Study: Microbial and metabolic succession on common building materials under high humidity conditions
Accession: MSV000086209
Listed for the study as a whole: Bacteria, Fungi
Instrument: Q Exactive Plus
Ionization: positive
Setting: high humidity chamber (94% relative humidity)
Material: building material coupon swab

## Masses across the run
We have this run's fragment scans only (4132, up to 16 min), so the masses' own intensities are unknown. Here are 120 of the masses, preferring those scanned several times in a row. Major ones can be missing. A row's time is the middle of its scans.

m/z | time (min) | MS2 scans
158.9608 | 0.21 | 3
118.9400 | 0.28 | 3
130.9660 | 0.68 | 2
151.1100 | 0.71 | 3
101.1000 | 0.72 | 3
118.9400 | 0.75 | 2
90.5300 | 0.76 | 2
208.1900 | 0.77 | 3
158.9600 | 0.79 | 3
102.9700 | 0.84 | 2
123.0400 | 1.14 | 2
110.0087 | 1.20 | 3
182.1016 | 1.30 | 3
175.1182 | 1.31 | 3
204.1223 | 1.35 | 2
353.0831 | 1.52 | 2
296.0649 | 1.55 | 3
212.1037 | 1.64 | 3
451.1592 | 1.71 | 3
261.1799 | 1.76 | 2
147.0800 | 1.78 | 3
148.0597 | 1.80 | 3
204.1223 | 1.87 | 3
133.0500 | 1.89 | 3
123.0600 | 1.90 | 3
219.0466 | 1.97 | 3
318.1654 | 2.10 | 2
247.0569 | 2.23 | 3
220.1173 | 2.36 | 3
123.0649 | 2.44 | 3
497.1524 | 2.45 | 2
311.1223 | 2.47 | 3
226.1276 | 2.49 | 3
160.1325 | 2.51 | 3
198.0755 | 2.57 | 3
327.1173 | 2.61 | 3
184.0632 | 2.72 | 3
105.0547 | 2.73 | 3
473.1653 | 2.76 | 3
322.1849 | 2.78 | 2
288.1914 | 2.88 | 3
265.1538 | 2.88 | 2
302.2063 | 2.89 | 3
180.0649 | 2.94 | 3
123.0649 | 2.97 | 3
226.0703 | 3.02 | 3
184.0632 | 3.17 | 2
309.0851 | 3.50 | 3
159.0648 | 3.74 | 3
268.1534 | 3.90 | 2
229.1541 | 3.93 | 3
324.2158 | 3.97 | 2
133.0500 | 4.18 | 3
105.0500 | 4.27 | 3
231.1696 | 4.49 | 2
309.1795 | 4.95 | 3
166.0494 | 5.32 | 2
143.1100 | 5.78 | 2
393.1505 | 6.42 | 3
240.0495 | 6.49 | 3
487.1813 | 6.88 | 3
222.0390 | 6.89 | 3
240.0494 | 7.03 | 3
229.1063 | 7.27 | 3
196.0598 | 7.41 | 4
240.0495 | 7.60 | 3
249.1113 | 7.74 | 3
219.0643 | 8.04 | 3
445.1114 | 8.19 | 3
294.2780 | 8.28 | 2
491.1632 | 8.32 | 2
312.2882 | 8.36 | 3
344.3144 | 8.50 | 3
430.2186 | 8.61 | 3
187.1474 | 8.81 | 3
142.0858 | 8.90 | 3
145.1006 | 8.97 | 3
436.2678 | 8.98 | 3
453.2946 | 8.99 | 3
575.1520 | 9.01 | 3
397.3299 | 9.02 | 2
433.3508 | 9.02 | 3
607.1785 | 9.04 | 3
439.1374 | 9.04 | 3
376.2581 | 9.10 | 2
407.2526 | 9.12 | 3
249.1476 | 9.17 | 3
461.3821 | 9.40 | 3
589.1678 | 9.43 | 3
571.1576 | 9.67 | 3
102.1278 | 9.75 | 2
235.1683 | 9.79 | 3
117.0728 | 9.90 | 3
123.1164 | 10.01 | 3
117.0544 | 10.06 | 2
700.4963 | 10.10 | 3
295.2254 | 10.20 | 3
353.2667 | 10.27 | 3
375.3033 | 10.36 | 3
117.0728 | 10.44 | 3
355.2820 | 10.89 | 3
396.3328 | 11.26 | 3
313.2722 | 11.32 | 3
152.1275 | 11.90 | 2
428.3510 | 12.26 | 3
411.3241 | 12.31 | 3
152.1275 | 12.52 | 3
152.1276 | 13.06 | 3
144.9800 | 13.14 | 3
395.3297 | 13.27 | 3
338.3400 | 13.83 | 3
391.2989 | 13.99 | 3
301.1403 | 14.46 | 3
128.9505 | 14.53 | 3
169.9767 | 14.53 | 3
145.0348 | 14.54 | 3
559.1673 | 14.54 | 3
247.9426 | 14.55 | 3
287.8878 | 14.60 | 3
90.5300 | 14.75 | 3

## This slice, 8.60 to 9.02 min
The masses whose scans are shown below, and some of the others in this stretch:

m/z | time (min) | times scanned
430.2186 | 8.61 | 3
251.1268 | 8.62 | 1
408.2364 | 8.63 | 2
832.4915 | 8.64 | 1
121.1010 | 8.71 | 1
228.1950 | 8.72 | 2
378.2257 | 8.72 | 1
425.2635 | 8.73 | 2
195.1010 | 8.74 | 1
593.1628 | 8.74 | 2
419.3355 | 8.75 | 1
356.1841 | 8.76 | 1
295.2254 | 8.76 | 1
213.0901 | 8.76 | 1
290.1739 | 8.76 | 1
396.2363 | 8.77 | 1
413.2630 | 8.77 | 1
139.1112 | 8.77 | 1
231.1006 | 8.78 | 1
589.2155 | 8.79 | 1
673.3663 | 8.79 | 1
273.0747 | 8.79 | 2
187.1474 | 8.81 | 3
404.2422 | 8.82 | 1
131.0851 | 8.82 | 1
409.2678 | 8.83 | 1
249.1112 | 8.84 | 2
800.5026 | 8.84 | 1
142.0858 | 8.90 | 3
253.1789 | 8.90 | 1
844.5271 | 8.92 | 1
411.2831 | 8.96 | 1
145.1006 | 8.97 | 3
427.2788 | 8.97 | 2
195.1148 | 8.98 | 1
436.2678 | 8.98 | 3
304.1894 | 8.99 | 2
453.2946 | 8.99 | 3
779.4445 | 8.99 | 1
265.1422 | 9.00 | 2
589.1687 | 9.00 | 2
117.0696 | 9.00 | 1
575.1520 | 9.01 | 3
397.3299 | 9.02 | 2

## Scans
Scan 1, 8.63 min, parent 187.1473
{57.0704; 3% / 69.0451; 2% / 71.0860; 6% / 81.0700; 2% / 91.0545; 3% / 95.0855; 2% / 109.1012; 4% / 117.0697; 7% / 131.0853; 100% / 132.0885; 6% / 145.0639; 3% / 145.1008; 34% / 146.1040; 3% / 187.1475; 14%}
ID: The ion is C14H19+. Confidence 0.99.
Peak formulas, by exact mass:
  187.1475 precursor
  145.1008 C11H13+ (C3H6 lost)
  131.0853 C10H11+ (C4H8 lost)
  117.0697 C9H9+ (C5H10 lost)
  71.0860 C5H11+

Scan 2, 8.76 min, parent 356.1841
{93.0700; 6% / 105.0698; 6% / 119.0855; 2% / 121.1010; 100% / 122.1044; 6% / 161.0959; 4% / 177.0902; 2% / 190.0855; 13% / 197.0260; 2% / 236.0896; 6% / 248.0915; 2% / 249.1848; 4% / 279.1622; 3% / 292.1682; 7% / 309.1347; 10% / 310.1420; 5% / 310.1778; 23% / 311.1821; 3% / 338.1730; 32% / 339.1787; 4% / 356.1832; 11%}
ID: The ion is C21H26NO4+. Confidence 1.00.
Peak formulas, by exact mass:
  356.1832 precursor
  292.1682 C20H22NO+ (CH2O2 + H2O lost)
  190.0855 C11H12NO2+
  121.1010 C9H13+
  105.0698 C8H9+
  93.0700 C7H9+

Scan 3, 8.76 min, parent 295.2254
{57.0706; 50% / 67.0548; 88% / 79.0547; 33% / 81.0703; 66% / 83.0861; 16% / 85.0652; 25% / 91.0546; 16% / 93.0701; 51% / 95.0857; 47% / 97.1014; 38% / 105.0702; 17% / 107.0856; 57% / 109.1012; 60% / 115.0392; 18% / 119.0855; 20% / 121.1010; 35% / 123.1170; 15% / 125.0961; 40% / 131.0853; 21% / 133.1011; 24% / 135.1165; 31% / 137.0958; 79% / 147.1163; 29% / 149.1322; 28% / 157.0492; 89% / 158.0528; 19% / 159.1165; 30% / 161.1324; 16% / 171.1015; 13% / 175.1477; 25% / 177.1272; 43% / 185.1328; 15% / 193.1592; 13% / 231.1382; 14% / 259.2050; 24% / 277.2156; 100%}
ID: The ion is C18H31O3+. Confidence 1.00.
Peak formulas, by exact mass:
  277.2156 C18H29O2+ (H2O lost)
  259.2050 C18H27O+ (2 H2O lost)
  193.1592 C13H21O+
  177.1272 C12H17O+
  175.1477 C13H19+
  171.1015 C9H15O3+
  161.1324 C12H17+
  159.1165 C12H15+
  149.1322 C11H17+
  147.1163 C11H15+
  137.0958 C9H13O+
  135.1165 C10H15+
  133.1011 C10H13+
  131.0853 C10H11+
  125.0961 C8H13O+
  123.1170 C9H15+
  121.1010 C9H13+
  119.0855 C9H11+
  115.0392 C5H7O3+
  109.1012 C8H13+
  107.0856 C8H11+
  105.0702 C8H9+
  97.1014 C7H13+
  95.0857 C7H11+
  93.0701 C7H9+
  91.0546 C7H7+
  85.0652 C5H9O+
  83.0861 C6H11+
  81.0703 C6H9+
  79.0547 C6H7+
  67.0548 C5H7+
  57.0706 C4H9+

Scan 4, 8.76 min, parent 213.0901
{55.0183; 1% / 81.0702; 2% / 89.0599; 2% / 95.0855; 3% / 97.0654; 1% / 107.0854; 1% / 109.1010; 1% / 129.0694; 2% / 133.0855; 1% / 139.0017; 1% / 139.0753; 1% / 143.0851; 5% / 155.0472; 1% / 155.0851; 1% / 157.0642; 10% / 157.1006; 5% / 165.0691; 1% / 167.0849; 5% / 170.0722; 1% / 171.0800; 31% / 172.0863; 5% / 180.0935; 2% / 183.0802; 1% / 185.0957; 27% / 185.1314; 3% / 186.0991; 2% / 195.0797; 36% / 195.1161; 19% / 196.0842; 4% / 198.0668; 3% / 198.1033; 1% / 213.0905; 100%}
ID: The ion is C14H13O2+. Confidence 1.00.
Peak formulas, by exact mass:
  213.0905 precursor
  195.0797 C14H11O+ (H2O lost)
  185.0957 C13H13O+ (CO lost)
  171.0800 C12H11O+ (C2H2O lost)
  167.0849 C13H11+ (CH2O2 lost)
  157.1006 C12H13+ (C2O2 lost)
  157.0642 C11H9O+ (C3H4O lost)
  143.0851 C11H11+ (C3H2O2 lost)
  129.0694 C10H9+ (C4H4O2 lost)
  81.0702 C6H9+

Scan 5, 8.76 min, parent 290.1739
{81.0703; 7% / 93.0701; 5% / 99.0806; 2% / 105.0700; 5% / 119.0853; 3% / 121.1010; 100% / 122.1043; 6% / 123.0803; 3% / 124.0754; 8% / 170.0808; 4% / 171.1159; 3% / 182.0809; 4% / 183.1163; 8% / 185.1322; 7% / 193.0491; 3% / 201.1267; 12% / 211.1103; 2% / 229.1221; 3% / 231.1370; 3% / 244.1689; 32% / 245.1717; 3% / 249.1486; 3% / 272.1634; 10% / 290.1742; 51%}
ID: The ion is C17H24NO3+. Confidence 0.99.
Peak formulas, by exact mass:
  290.1742 precursor
  272.1634 C17H22NO2+ (H2O lost)
  244.1689 C16H22NO+ (CH2O2 lost)
  201.1267 C14H17O+ (C3H7NO2 lost)
  185.1322 C14H17+
  183.1163 C14H15+
  124.0754 C7H10NO+
  121.1010 C9H13+
  105.0700 C8H9+
  93.0701 C7H9+
  81.0703 C6H9+

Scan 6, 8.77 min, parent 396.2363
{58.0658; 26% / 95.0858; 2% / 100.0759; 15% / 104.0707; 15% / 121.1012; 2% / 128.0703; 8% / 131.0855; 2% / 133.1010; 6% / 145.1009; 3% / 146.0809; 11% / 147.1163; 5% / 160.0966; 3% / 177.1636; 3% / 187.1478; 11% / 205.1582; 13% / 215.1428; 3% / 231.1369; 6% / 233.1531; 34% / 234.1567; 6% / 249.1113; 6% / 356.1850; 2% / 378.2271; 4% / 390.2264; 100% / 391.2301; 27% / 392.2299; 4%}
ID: Tentative composition C21H34NO6+. Much of the strong signal is not assigned to this ion.

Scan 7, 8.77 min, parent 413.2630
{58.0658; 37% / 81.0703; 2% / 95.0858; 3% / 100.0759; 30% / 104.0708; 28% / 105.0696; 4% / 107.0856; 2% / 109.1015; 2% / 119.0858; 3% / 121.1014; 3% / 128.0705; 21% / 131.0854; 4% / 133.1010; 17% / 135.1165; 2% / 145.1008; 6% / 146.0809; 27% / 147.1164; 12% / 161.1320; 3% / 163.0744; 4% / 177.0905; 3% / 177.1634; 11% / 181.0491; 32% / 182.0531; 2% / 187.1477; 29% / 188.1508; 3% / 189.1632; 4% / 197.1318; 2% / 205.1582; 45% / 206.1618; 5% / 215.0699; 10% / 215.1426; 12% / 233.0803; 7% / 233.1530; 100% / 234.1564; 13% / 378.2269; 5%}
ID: Tentative formulas, best first: C21H37N2O6+ 0.68. If right, neutral C21H36N2O6, [M+H]+. Assuming C21H37N2O6+: assigned ions: 378.2269 C21H32NO5+, 233.1530 C15H21O2+, 215.1426 C15H19O+, 215.0699 C13H11O3+, 205.1582 C14H21O+, 189.1632 C14H21+, 187.1477 C14H19+, 181.0491 C9H9O4+, 177.1634 C13H21+, 147.1164 C11H15+, 146.0809 C6H12NO3+, 145.1008 C11H13+, 133.1010 C10H13+, 131.0854 C10H11+, 128.0705 C6H10NO2+, 104.0708 C4H10NO2+, 100.0759 C5H10NO+, 58.0658 C3H8N+.

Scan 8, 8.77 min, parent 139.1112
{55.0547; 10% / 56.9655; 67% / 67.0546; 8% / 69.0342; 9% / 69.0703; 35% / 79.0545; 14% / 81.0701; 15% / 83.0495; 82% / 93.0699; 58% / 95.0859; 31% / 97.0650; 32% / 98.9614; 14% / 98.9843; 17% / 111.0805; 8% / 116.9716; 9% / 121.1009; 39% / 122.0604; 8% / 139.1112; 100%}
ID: The ion is C9H15O+. Confidence 1.00.
Peak formulas, by exact mass:
  139.1112 precursor
  121.1009 C9H13+ (H2O lost)
  111.0805 C7H11O+ (C2H4 lost)
  97.0650 C6H9O+ (C3H6 lost)
  95.0859 C7H11+ (C2H4O lost)
  93.0699 C7H9+ (C2H6O lost)
  83.0495 C5H7O+ (C4H8 lost)
  81.0701 C6H9+ (C3H6O lost)
  79.0545 C6H7+ (C3H8O lost)
  69.0703 C5H9+ (C4H6O lost)
  69.0342 C4H5O+ (C5H10 lost)
  67.0546 C5H7+ (C4H8O lost)
  55.0547 C4H7+ (C5H8O lost)

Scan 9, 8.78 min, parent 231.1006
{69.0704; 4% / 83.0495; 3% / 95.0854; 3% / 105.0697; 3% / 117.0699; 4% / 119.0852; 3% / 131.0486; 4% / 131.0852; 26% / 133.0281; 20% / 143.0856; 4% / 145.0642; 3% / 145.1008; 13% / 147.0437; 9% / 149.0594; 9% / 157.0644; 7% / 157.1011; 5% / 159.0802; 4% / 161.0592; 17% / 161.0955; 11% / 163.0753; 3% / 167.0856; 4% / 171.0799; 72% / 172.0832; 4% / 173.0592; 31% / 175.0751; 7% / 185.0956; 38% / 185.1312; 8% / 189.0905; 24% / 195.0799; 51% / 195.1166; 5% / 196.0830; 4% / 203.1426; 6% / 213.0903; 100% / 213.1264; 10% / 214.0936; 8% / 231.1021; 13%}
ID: The ion is C14H15O3+. Confidence 0.99.
Peak formulas, by exact mass:
  231.1021 precursor
  213.0903 C14H13O2+ (H2O lost)
  195.0799 C14H11O+ (2 H2O lost)
  189.0905 C12H13O2+ (C2H2O lost)
  185.0956 C13H13O+ (CH2O2 lost)
  175.0751 C11H11O2+ (C3H4O lost)
  173.0592 C11H9O2+ (C3H6O lost)
  171.0799 C12H11O+ (C2H4O2 lost)
  167.0856 C13H11+ (CH2O2 + H2O lost)
  161.0955 C11H13O+ (C3H2O2 lost)
  161.0592 C10H9O2+ (C4H6O lost)
  157.1011 C12H13+ (C2H2O3 lost)
  157.0644 C11H9O+ (C3H6O2 lost)
  149.0594 C9H9O2+ (C5H6O lost)
  147.0437 C9H7O2+ (C5H8O lost)
  145.1008 C11H13+ (C3H2O3 lost)
  143.0856 C11H11+ (C3H4O3 lost)
  133.0281 C8H5O2+ (C6H10O lost)
  131.0852 C10H11+
  131.0486 C9H7O+

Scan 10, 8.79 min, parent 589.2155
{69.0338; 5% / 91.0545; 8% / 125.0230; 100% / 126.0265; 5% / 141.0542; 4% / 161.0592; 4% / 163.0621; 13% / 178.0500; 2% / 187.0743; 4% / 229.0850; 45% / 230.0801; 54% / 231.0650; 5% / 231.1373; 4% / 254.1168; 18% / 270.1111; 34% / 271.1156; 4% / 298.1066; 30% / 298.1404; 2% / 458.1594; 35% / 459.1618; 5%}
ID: Tentative composition C32H33N2O9+. This ion alone may not settle the call. Confidence 0.52.
Peak formulas, by exact mass:
  458.1594 C27H24NO6+
  298.1066 C17H16NO4+
  270.1111 C16H16NO3+
  254.1168 C16H16NO2+
  231.1373 C15H19O2+
  231.0650 C13H11O4+
  230.0801 C13H12NO3+
  229.0850 C14H13O3+
  163.0621 C9H9NO2+•
  161.0592 C10H9O2+
  125.0230 C6H5O3+
  91.0545 C7H7+
  69.0338 C4H5O+

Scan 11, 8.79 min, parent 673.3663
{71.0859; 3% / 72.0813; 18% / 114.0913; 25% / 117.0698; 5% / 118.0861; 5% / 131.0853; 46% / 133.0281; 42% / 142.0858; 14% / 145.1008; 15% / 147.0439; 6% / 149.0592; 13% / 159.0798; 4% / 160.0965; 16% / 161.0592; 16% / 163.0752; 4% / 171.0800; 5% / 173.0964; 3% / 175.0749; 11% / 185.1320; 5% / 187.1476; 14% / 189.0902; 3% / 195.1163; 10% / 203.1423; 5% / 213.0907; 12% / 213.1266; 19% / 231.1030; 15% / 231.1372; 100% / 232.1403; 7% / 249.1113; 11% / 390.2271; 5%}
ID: Small ions: 145.1008 C11H13+, 131.0853 C10H11+, 118.0861 C5H12NO2+, 114.0913 C6H12NO+, 72.0813 C4H10N+. Tentative formulas, best first: C36H53N2O10+ 0.20.

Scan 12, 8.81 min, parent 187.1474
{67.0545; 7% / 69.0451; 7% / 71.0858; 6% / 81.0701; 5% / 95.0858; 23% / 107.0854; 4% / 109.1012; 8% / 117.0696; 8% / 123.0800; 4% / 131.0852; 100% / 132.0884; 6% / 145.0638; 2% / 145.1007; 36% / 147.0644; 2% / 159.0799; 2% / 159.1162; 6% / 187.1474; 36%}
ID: The ion is C14H19+. Confidence 0.99.
Peak formulas, by exact mass:
  187.1474 precursor
  159.1162 C12H15+ (C2H4 lost)
  145.1007 C11H13+ (C3H6 lost)
  131.0852 C10H11+ (C4H8 lost)
  117.0696 C9H9+ (C5H10 lost)
  109.1012 C8H13+ (C6H6 lost)
  107.0854 C8H11+ (C6H8 lost)
  95.0858 C7H11+ (C7H8 lost)
  81.0701 C6H9+
  71.0858 C5H11+
  67.0545 C5H7+

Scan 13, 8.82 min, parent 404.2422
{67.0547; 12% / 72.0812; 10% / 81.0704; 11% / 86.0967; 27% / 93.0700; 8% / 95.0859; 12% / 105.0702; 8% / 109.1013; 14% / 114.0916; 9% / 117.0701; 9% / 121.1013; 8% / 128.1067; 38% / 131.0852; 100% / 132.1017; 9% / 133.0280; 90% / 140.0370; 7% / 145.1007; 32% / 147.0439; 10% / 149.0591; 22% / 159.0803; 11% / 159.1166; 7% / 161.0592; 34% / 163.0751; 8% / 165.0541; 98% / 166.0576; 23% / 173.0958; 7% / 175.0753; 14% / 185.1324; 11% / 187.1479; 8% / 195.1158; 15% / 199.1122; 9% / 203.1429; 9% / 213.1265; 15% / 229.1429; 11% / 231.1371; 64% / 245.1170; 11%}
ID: Likely formula C23H33NO5 ([M+H]+, ion C23H34NO5+). Confidence 0.85.
Peak formulas, by exact mass:
  245.1170 C15H17O3+
  231.1371 C15H19O2+
  229.1429 C12H21O4+
  213.1265 C15H17O+
  203.1429 C14H19O+
  199.1122 C14H15O+
  195.1158 C15H15+
  187.1479 C14H19+
  185.1324 C14H17+
  175.0753 C11H11O2+
  173.0958 C12H13O+
  165.0541 C9H9O3+
  163.0751 C10H11O2+
  161.0592 C10H9O2+
  159.1166 C12H15+
  159.0803 C11H11O+
  149.0591 C9H9O2+
  147.0439 C9H7O2+
  145.1007 C11H13+
  133.0280 C8H5O2+
  132.1017 C6H14NO2+
  131.0852 C10H11+
  128.1067 C7H14NO+
  121.1013 C9H13+
  117.0701 C9H9+
  114.0916 C6H12NO+
  109.1013 C8H13+
  105.0702 C8H9+
  95.0859 C7H11+
  93.0700 C7H9+
  86.0967 C5H12N+
  81.0704 C6H9+
  72.0812 C4H10N+
  67.0547 C5H7+

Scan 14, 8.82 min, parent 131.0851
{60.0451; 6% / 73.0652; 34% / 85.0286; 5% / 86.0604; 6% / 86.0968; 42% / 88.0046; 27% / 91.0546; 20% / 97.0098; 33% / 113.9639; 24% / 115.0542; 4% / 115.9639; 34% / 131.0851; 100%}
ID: Small ions: 115.0542 C9H7+, 91.0546 C7H7+. Often a marker: 91.0546 (benzyl or tropylium); isomers are possible.

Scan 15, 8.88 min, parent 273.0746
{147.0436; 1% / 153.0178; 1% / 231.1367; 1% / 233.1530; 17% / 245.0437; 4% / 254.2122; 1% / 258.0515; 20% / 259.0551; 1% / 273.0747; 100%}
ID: Likely formula C15H12O5 ([M+H]+, ion C15H13O5+). Confidence 0.92.
Peak formulas, by exact mass:
  273.0747 precursor
  258.0515 C14H10O5+•
  245.0437 C13H9O5+ (C2H4 lost)
  153.0178 C7H5O4+
  147.0436 C9H7O2+

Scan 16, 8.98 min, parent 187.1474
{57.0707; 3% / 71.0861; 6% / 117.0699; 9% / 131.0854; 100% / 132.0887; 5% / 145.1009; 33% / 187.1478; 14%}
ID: The ion is C14H19+. Confidence 0.99.
Peak formulas, by exact mass:
  187.1478 precursor
  145.1009 C11H13+ (C3H6 lost)
  131.0854 C10H11+ (C4H8 lost)
  117.0699 C9H9+ (C5H10 lost)
  71.0861 C5H11+

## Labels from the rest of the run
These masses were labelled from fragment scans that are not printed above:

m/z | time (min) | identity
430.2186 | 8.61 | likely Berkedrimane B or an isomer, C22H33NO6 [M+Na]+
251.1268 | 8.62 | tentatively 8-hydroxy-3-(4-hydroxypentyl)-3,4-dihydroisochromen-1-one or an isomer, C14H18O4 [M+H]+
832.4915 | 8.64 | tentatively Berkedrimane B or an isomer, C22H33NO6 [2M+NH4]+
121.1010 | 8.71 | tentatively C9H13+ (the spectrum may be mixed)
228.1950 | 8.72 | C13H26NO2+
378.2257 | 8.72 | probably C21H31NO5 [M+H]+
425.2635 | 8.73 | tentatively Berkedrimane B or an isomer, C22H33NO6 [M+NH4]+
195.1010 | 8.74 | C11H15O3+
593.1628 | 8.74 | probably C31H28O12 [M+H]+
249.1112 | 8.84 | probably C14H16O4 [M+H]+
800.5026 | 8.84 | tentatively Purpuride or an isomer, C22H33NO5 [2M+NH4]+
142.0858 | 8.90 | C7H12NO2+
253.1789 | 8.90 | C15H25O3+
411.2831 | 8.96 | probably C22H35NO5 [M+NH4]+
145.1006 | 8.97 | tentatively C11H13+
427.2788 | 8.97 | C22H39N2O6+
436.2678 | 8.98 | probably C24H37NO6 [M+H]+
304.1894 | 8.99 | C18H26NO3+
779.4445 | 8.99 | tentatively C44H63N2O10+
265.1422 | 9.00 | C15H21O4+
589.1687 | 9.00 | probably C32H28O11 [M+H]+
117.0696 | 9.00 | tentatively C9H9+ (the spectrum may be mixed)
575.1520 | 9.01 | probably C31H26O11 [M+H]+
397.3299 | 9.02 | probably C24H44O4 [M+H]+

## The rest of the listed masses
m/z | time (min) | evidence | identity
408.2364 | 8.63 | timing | probably [M+H]+ of the molecule that gives 430.2186 (likely Berkedrimane B or an isomer)
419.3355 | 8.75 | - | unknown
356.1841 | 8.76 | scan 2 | C21H26NO4+
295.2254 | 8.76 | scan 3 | C18H31O3+
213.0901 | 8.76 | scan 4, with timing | probably [M+H-2H2O]+ of the molecule that gives 249.1112 (C14H16O4)
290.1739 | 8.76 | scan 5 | C17H24NO3+
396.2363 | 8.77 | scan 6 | tentatively C21H34NO6+ (the spectrum may be mixed)
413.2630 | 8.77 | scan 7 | unknown
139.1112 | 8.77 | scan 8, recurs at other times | C9H15O+ (perhaps background, or a peak's tail)
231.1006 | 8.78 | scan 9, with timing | probably [M+H-H2O]+ of the molecule that gives 249.1112 (C14H16O4)
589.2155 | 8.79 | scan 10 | tentatively C32H33N2O9+
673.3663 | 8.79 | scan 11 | unknown
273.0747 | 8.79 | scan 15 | probably C15H12O5 [M+H]+
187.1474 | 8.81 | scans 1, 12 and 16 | C14H19+
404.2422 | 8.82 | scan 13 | probably C23H33NO5 [M+H]+
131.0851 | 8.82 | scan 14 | unknown
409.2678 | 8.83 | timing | probably [M+NH4]+ of the molecule that gives 800.5026 (tentatively Purpuride or an isomer)
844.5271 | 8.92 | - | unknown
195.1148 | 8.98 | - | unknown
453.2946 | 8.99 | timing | probably [M+NH4]+ of the molecule that gives 436.2678 (C24H37NO6)

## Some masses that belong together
- At 8.61 min, 2 masses probably come from one molecule, likely Berkedrimane B or an isomer (C22H33NO6): 430.2186 [M+Na]+ and 408.2364 [M+H]+.
- At 8.84 min, 3 masses probably come from one molecule, C14H16O4: 249.1112 [M+H]+, 231.1006 [M+H-H2O]+ and 213.0901 [M+H-2H2O]+.
- At 8.84 min, 2 masses probably come from one molecule, tentatively Purpuride or an isomer (C22H33NO5): 800.5026 [2M+NH4]+ and 409.2678 [M+NH4]+.
- At 8.98 min, 2 masses probably come from one molecule, C24H37NO6: 436.2678 [M+H]+ and 453.2946 [M+NH4]+.